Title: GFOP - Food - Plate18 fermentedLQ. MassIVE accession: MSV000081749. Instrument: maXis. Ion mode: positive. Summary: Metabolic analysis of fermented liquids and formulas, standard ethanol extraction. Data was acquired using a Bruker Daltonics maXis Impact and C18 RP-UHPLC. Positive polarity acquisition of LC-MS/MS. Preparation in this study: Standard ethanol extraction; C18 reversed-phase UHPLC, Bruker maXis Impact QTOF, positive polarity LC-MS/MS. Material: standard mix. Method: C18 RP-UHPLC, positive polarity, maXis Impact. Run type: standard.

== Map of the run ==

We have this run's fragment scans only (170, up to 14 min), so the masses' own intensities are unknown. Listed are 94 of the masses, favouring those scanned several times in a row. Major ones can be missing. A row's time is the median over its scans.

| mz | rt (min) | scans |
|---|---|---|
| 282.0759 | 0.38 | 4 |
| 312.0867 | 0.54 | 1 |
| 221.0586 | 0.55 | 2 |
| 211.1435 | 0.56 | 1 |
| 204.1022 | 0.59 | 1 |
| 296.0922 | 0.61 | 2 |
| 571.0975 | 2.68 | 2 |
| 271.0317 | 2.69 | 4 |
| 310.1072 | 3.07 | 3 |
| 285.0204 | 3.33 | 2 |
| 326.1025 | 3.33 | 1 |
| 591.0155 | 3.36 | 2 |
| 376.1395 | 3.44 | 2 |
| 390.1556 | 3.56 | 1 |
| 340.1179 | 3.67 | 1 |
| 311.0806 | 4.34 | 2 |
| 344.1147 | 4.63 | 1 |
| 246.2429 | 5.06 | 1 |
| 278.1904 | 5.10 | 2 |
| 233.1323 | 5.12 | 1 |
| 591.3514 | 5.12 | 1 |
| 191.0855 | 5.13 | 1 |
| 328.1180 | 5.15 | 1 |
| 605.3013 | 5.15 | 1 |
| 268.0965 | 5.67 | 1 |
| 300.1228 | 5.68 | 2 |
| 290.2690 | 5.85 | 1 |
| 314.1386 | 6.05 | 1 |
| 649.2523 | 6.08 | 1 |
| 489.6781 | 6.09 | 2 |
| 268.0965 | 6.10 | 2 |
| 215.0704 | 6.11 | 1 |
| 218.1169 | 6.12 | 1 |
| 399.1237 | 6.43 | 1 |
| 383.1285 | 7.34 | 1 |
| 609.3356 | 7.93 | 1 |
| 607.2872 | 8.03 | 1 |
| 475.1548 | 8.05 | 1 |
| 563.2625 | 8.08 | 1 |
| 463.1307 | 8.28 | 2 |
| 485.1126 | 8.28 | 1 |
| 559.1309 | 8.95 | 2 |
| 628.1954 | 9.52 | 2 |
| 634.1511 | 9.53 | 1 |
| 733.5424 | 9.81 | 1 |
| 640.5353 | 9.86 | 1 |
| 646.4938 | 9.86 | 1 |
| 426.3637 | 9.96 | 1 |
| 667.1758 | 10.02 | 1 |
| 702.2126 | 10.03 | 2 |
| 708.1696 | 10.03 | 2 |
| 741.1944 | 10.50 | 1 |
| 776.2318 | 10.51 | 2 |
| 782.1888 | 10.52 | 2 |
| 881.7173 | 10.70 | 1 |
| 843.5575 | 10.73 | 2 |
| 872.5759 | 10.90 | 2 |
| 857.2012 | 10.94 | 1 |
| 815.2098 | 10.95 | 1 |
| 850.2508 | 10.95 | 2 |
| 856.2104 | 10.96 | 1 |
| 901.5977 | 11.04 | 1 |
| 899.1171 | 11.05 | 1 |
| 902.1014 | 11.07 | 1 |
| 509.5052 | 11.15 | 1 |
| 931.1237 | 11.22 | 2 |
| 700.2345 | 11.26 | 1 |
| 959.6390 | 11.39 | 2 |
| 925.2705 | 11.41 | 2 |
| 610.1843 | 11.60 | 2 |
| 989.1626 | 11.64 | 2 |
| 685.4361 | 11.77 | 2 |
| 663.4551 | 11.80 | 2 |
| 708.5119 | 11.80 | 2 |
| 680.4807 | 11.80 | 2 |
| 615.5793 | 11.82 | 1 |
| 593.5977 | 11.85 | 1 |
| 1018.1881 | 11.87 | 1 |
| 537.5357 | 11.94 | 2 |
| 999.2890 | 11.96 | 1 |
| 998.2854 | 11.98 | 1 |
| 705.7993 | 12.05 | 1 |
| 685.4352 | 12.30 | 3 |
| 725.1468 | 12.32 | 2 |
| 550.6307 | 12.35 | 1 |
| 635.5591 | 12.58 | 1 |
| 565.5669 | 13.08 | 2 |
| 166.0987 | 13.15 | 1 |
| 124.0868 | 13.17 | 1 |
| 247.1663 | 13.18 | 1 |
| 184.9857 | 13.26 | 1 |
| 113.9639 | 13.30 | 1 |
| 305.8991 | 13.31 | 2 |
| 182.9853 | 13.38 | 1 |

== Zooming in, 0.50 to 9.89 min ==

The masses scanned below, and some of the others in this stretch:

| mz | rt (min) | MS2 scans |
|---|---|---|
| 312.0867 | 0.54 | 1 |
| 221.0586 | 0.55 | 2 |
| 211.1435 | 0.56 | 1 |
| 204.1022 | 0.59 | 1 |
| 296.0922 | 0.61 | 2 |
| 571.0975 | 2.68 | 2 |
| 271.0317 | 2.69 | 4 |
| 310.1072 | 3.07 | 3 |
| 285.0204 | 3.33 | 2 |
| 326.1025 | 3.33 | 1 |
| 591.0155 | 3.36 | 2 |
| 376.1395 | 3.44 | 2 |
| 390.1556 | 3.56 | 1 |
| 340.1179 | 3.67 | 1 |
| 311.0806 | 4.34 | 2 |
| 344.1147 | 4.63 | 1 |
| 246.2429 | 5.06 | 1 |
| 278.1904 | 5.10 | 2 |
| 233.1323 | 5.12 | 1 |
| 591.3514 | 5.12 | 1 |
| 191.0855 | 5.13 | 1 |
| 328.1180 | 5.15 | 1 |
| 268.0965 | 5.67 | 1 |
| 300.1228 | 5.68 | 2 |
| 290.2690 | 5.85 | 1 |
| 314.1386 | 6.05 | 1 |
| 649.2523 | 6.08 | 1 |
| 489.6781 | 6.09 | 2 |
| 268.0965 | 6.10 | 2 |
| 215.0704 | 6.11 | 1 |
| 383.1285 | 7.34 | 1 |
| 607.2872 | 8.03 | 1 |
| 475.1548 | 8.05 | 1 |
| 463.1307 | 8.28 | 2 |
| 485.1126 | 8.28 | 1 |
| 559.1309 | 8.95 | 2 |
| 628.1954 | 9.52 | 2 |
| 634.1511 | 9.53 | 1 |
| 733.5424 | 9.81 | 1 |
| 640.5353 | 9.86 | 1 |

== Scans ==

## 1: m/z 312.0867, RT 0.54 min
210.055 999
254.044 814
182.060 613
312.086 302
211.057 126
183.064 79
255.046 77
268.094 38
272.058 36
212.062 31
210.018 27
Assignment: Tentative composition C17H14NO5+.
Annotated peaks:
  312.086 precursor
  254.044 C14H8NO4+ loss of C3H6O
  210.055 C13H8NO2+ loss of C4H6O3
  182.060 C12H8NO+ loss of C5H6O4
Candidates for C17H13NO5 [M+H]+, with the chance of each:
  0.13 CC1(C)OC(=O)C(=Cc2cc3[nH]c4ccccc4c3o2)C(=O)O1 (in silico)
  0.87 something else

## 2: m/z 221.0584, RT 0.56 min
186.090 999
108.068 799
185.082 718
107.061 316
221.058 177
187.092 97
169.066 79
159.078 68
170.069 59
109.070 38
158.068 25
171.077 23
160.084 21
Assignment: C10H10ClN4+; most likely C10H9ClN4 as [M+H]+. No structure assigned.
Annotated peaks:
  221.058 precursor
  186.090 C10H10N4+•
  185.082 C10H9N4+ loss of HCl
  108.068 C6H8N2+•
  107.061 C6H7N2+ loss of C4H3ClN2
Candidates for C10H9ClN4 [M+H]+, with the chance of each:
  0.29 4-N-(6-chloropyridazin-3-yl)benzene-1,4-diamine, Nc1ccc(Nc2ccc(Cl)nn2)cc1
  0.04 4-N-(5-chloropyrimidin-2-yl)benzene-1,4-diamine, Nc1ccc(Nc2ncc(Cl)cn2)cc1
  0.03 Nc1ccc(Nc2nccc(Cl)n2)cc1 (in silico)
  0.64 something else

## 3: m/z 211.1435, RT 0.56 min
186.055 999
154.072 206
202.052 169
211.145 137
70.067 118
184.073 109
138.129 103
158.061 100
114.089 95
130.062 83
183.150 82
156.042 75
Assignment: Tentative composition C11H19N2O2+. Much of the strong signal is not assigned to this ion.

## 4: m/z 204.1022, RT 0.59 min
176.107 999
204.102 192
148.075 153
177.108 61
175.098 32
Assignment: C12H14NO2+; most likely C12H13NO2 as [M+H]+. No structure assigned. Likely class: Indoles and derivatives.
Annotated peaks:
  204.102 precursor
  176.107 C11H14NO+ loss of CO
  148.075 C9H10NO+ loss of C3H4O
Candidates for C12H13NO2 [M+H]+, with the chance of each:
  0.37 1-ethyl-5-hydroxy-2-methylindole-3-carbaldehyde, CCn1c(C)c(C=O)c2cc(O)ccc21
  0.63 something else

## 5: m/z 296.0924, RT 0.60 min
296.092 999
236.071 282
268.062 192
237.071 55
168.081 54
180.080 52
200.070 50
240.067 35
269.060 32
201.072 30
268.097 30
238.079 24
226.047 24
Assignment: Tentative composition C17H14NO4+.
Annotated peaks:
  296.092 precursor
  268.097 C16H14NO3+ loss of CO
  268.062 C15H10NO4+ loss of C2H4
  236.071 C15H10NO2+ loss of C2H4O2
  200.070 C12H10NO2+ loss of C5H4O2
  180.080 C13H10N+ loss of C4H4O4
  168.081 C12H10N+ loss of C5H4O4

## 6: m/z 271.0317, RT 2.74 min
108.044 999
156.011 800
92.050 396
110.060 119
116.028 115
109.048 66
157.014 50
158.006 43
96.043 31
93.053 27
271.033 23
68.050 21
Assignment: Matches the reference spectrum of sulfamethizole. Formula C9H10N4O2S2, ion [M+H]+, structure c1cc(N)ccc1S(=O)(=O)Nc1nnc(C)s1.
Annotated peaks:
  271.033 precursor
  156.011 C6H6NO2S+ loss of C3H5N3S
  116.028 C3H6N3S+ loss of C6H5NO2S
  110.060 C6H8NO+ loss of C3H3N3OS2
  108.044 C6H6NO+ loss of C3H5N3OS2
  92.050 C6H6N+ loss of C3H5N3O2S2
  68.050 C4H6N+

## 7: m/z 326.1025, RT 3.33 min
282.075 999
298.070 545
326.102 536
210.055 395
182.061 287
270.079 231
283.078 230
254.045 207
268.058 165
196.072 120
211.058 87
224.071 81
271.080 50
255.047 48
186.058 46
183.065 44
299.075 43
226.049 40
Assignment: The ion is C18H16NO5+.
Annotated peaks:
  326.102 precursor
  298.070 C16H12NO5+ loss of C2H4
  282.075 C16H12NO4+ loss of C2H4O
  254.045 C14H8NO4+ loss of C4H8O
  224.071 C14H10NO2+ loss of C4H6O3
  210.055 C13H8NO2+ loss of C5H8O3
  196.072 C10H12O4+•
  182.061 C12H8NO+ loss of C6H8O4

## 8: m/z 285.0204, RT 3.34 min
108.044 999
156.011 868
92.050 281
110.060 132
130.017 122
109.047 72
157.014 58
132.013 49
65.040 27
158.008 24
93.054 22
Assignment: [M+H]+ of Sulfachloropyridazine (C10H9ClN4O2S); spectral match. Nc1ccc(S(=O)(=O)Nc2ccc(Cl)nn2)cc1.
Annotated peaks:
  156.011 C6H6NO2S+ loss of C4H4ClN3
  130.017 C4H5ClN3+ loss of C6H5NO2S
  110.060 C6H8NO+ loss of C4H2ClN3OS
  108.044 C6H6NO+ loss of C4H4ClN3OS
  92.050 C6H6N+ loss of C4H4ClN3O2S

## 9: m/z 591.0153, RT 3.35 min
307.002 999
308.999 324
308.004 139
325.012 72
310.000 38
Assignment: Elutes with scan 8, and together they fit one molecule, C10H9ClN4O2S, as [M+H]+ there and [2M+Na]+ here. That would make the ion C20H18Cl2N8NaO4S2+.

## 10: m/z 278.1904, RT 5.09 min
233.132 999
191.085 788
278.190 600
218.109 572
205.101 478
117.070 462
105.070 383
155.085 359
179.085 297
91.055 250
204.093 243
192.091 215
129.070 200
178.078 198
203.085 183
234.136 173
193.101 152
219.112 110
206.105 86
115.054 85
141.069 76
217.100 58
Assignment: Neutral formula C20H23N ([M+H]+); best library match Amitriptyline, SMILES CN(C)CCC=C1c2ccccc2CCc2ccccc21.
Annotated peaks:
  278.190 precursor
  233.132 C18H17+ loss of C2H7N
  218.109 C17H14+•
  205.101 C16H13+ loss of C4H11N
  204.093 C16H12+•
  193.101 C15H13+ loss of C5H11N
  191.085 C15H11+ loss of C5H13N
  179.085 C14H11+ loss of C6H13N
  178.078 C14H10+•
  155.085 C12H11+ loss of C8H13N
  141.069 C11H9+ loss of C9H15N
  129.070 C10H9+ loss of C10H15N
  117.070 C9H9+ loss of C11H15N
  115.054 C9H7+ loss of C11H17N
  105.070 C8H9+ loss of C12H15N
  91.055 C7H7+ benzyl/tropylium

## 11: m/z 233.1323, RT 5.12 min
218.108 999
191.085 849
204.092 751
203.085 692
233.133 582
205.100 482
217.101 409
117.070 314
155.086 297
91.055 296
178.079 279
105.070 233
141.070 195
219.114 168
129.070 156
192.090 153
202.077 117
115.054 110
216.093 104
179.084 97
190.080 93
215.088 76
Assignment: The ion is C18H17+.
Annotated peaks:
  233.133 precursor
  218.108 C17H14+•
  217.101 C17H13+ loss of CH4
  205.100 C16H13+ loss of C2H4
  204.092 C16H12+•
  203.085 C16H11+ loss of C2H6
  191.085 C15H11+ loss of C3H6
  155.086 C12H11+ loss of C6H6
  141.070 C11H9+ loss of C7H8
  129.070 C10H9+ loss of C8H8
  117.070 C9H9+ loss of C9H8
  115.054 C9H7+ loss of C9H10
  105.070 C8H9+ loss of C10H8
  91.055 C7H7+ loss of C11H10

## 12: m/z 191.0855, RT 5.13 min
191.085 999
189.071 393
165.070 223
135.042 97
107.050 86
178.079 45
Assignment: Tentative composition C15H11+.

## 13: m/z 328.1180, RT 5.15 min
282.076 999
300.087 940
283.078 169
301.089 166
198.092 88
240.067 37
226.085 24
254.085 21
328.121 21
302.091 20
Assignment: C18H18NO5+; most likely C18H17NO5 as [M+H]+. No structure assigned.
Annotated peaks:
  328.121 precursor
  300.087 C16H14NO5+ loss of C2H4
  282.076 C16H12NO4+ loss of C2H6O
  198.092 C13H12NO+ loss of C5H6O4

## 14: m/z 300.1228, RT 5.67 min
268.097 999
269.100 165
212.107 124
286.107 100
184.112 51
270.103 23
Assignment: C17H18NO4+; most likely C17H17NO4 as [M+H]+. No structure assigned.
Annotated peaks:
  286.107 C16H16NO4+ loss of CH2
  268.097 C16H14NO3+ loss of CH4O
  212.107 C14H14NO+ loss of C3H4O3
  184.112 C13H14N+ loss of C4H4O4
Candidates for C17H17NO4 [M+H]+, with the chance of each:
  0.20 COC(=O)c1cc2cc3c4c(c2oc1=O)CCCN4CCC3 (in silico)
  0.80 something else

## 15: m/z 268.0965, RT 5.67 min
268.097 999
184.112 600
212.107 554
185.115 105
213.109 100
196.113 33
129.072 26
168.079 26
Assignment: The ion is C16H14NO3+.
Annotated peaks:
  268.097 precursor
  212.107 C14H14NO+ loss of C2O2
  196.113 C14H14N+ loss of C2O3
  184.112 C13H14N+ loss of C3O3

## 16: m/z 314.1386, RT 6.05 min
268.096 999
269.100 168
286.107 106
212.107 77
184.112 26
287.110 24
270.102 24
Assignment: [M+H]+ of C18H19NO4, probably Coumarin 314, CCOC(=O)c1cc2cc3c4c(c2oc1=O)CCCN4CCC3.
Annotated peaks:
  286.107 C16H16NO4+ loss of C2H4
  268.096 C16H14NO3+ loss of C2H6O
  212.107 C14H14NO+ loss of C4H6O3
Candidates for C18H19NO4 [M+H]+, with the chance of each:
  0.89 Coumarin 314, CCOC(=O)c1cc2cc3c4c(c2oc1=O)CCCN4CCC3
  0.11 something else

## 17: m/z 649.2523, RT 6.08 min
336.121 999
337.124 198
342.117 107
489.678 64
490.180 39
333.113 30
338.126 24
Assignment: Appears at about the same time as scan 16, and together they fit one molecule, C18H19NO4, as [M+H]+ there and [2M+Na]+ here. So this ion is probably C36H38N2NaO8+.
Annotated peaks:
  336.121 C18H19NNaO4+

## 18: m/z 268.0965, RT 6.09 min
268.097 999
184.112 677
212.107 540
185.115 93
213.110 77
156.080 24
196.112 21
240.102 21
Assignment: The ion is C16H14NO3+. Possibly formed in the source.
Annotated peaks:
  268.097 precursor
  212.107 C14H14NO+ loss of C2O2
  184.112 C13H14N+ loss of C3O3

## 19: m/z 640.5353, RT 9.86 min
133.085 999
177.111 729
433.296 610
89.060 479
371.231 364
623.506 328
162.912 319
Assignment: [M+NH4]+ of C34H70O9; a weak lead is CCCCCCCCCCCCCCCCCCOCCOCCOCCOCCOCCOCCOCCOCCO or something close to it.
Annotated peaks:
  623.506 C34H71O9+ loss of NH3

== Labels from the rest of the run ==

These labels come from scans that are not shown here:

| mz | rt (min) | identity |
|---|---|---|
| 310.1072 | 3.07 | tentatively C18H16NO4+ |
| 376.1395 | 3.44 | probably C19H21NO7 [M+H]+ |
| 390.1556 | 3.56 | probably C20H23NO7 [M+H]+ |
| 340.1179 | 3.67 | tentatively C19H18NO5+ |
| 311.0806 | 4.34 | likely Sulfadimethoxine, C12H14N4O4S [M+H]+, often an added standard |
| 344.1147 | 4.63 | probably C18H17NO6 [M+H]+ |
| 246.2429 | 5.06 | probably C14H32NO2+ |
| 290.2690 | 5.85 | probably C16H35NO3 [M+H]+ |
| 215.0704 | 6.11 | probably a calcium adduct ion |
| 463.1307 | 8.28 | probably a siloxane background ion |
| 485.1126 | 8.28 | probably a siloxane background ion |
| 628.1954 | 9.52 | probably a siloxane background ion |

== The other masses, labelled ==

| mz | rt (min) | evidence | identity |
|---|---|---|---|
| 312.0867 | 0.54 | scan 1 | tentatively C17H14NO5+ |
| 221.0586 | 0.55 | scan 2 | probably C10H9ClN4 [M+H]+ |
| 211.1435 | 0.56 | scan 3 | tentatively C11H19N2O2+ (the spectrum may be mixed) |
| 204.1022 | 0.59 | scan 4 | probably C12H13NO2 [M+H]+ |
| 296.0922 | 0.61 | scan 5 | tentatively C17H14NO4+ |
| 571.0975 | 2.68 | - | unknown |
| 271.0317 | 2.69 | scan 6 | putatively sulfamethizole, C9H10N4O2S2 [M+H]+, often an added standard |
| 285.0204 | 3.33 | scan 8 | putatively Sulfachloropyridazine, C10H9ClN4O2S [M+H]+, often an added standard |
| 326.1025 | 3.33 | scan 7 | C18H16NO5+ |
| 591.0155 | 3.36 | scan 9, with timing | probably [2M+Na]+ of the molecule that gives 285.0204 (putatively Sulfachloropyridazine), often an added standard |
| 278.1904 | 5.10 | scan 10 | putatively Amitriptyline, C20H23N [M+H]+ |
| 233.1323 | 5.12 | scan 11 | C18H17+ |
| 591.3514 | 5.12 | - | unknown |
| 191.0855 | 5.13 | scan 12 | tentatively C15H11+ |
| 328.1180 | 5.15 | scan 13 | probably C18H17NO5 [M+H]+ |
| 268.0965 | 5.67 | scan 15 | C16H14NO3+ |
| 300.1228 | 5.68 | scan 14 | probably C17H17NO4 [M+H]+ |
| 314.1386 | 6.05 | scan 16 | likely Coumarin 314, C18H19NO4 [M+H]+, usually a lab contaminant |
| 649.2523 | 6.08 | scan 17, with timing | probably [2M+Na]+ of the molecule that gives 314.1386 (likely Coumarin 314), usually a lab contaminant |
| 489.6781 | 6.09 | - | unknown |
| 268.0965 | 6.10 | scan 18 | C16H14NO3+ |
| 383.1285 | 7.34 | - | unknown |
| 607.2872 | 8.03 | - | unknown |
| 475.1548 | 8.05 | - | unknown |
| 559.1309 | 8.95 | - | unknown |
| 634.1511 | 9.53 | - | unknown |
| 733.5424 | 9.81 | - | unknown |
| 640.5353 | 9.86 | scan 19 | tentatively CCCCCCCCCCCCCCCCCCOCCOCCOCCOCCOCCOCCOCCOCCO or an isomer, C34H70O9 [M+NH4]+, usually a lab contaminant |

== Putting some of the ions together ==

- At 3.33 min, 2 masses probably come from one molecule, putatively Sulfachloropyridazine (C10H9ClN4O2S), often an added standard: 285.0204 [M+H]+ and 591.0155 [2M+Na]+.
- At 6.05 min, 2 masses probably come from one molecule, likely Coumarin 314 (C18H19NO4), usually a lab contaminant: 314.1386 [M+H]+ and 649.2523 [2M+Na]+.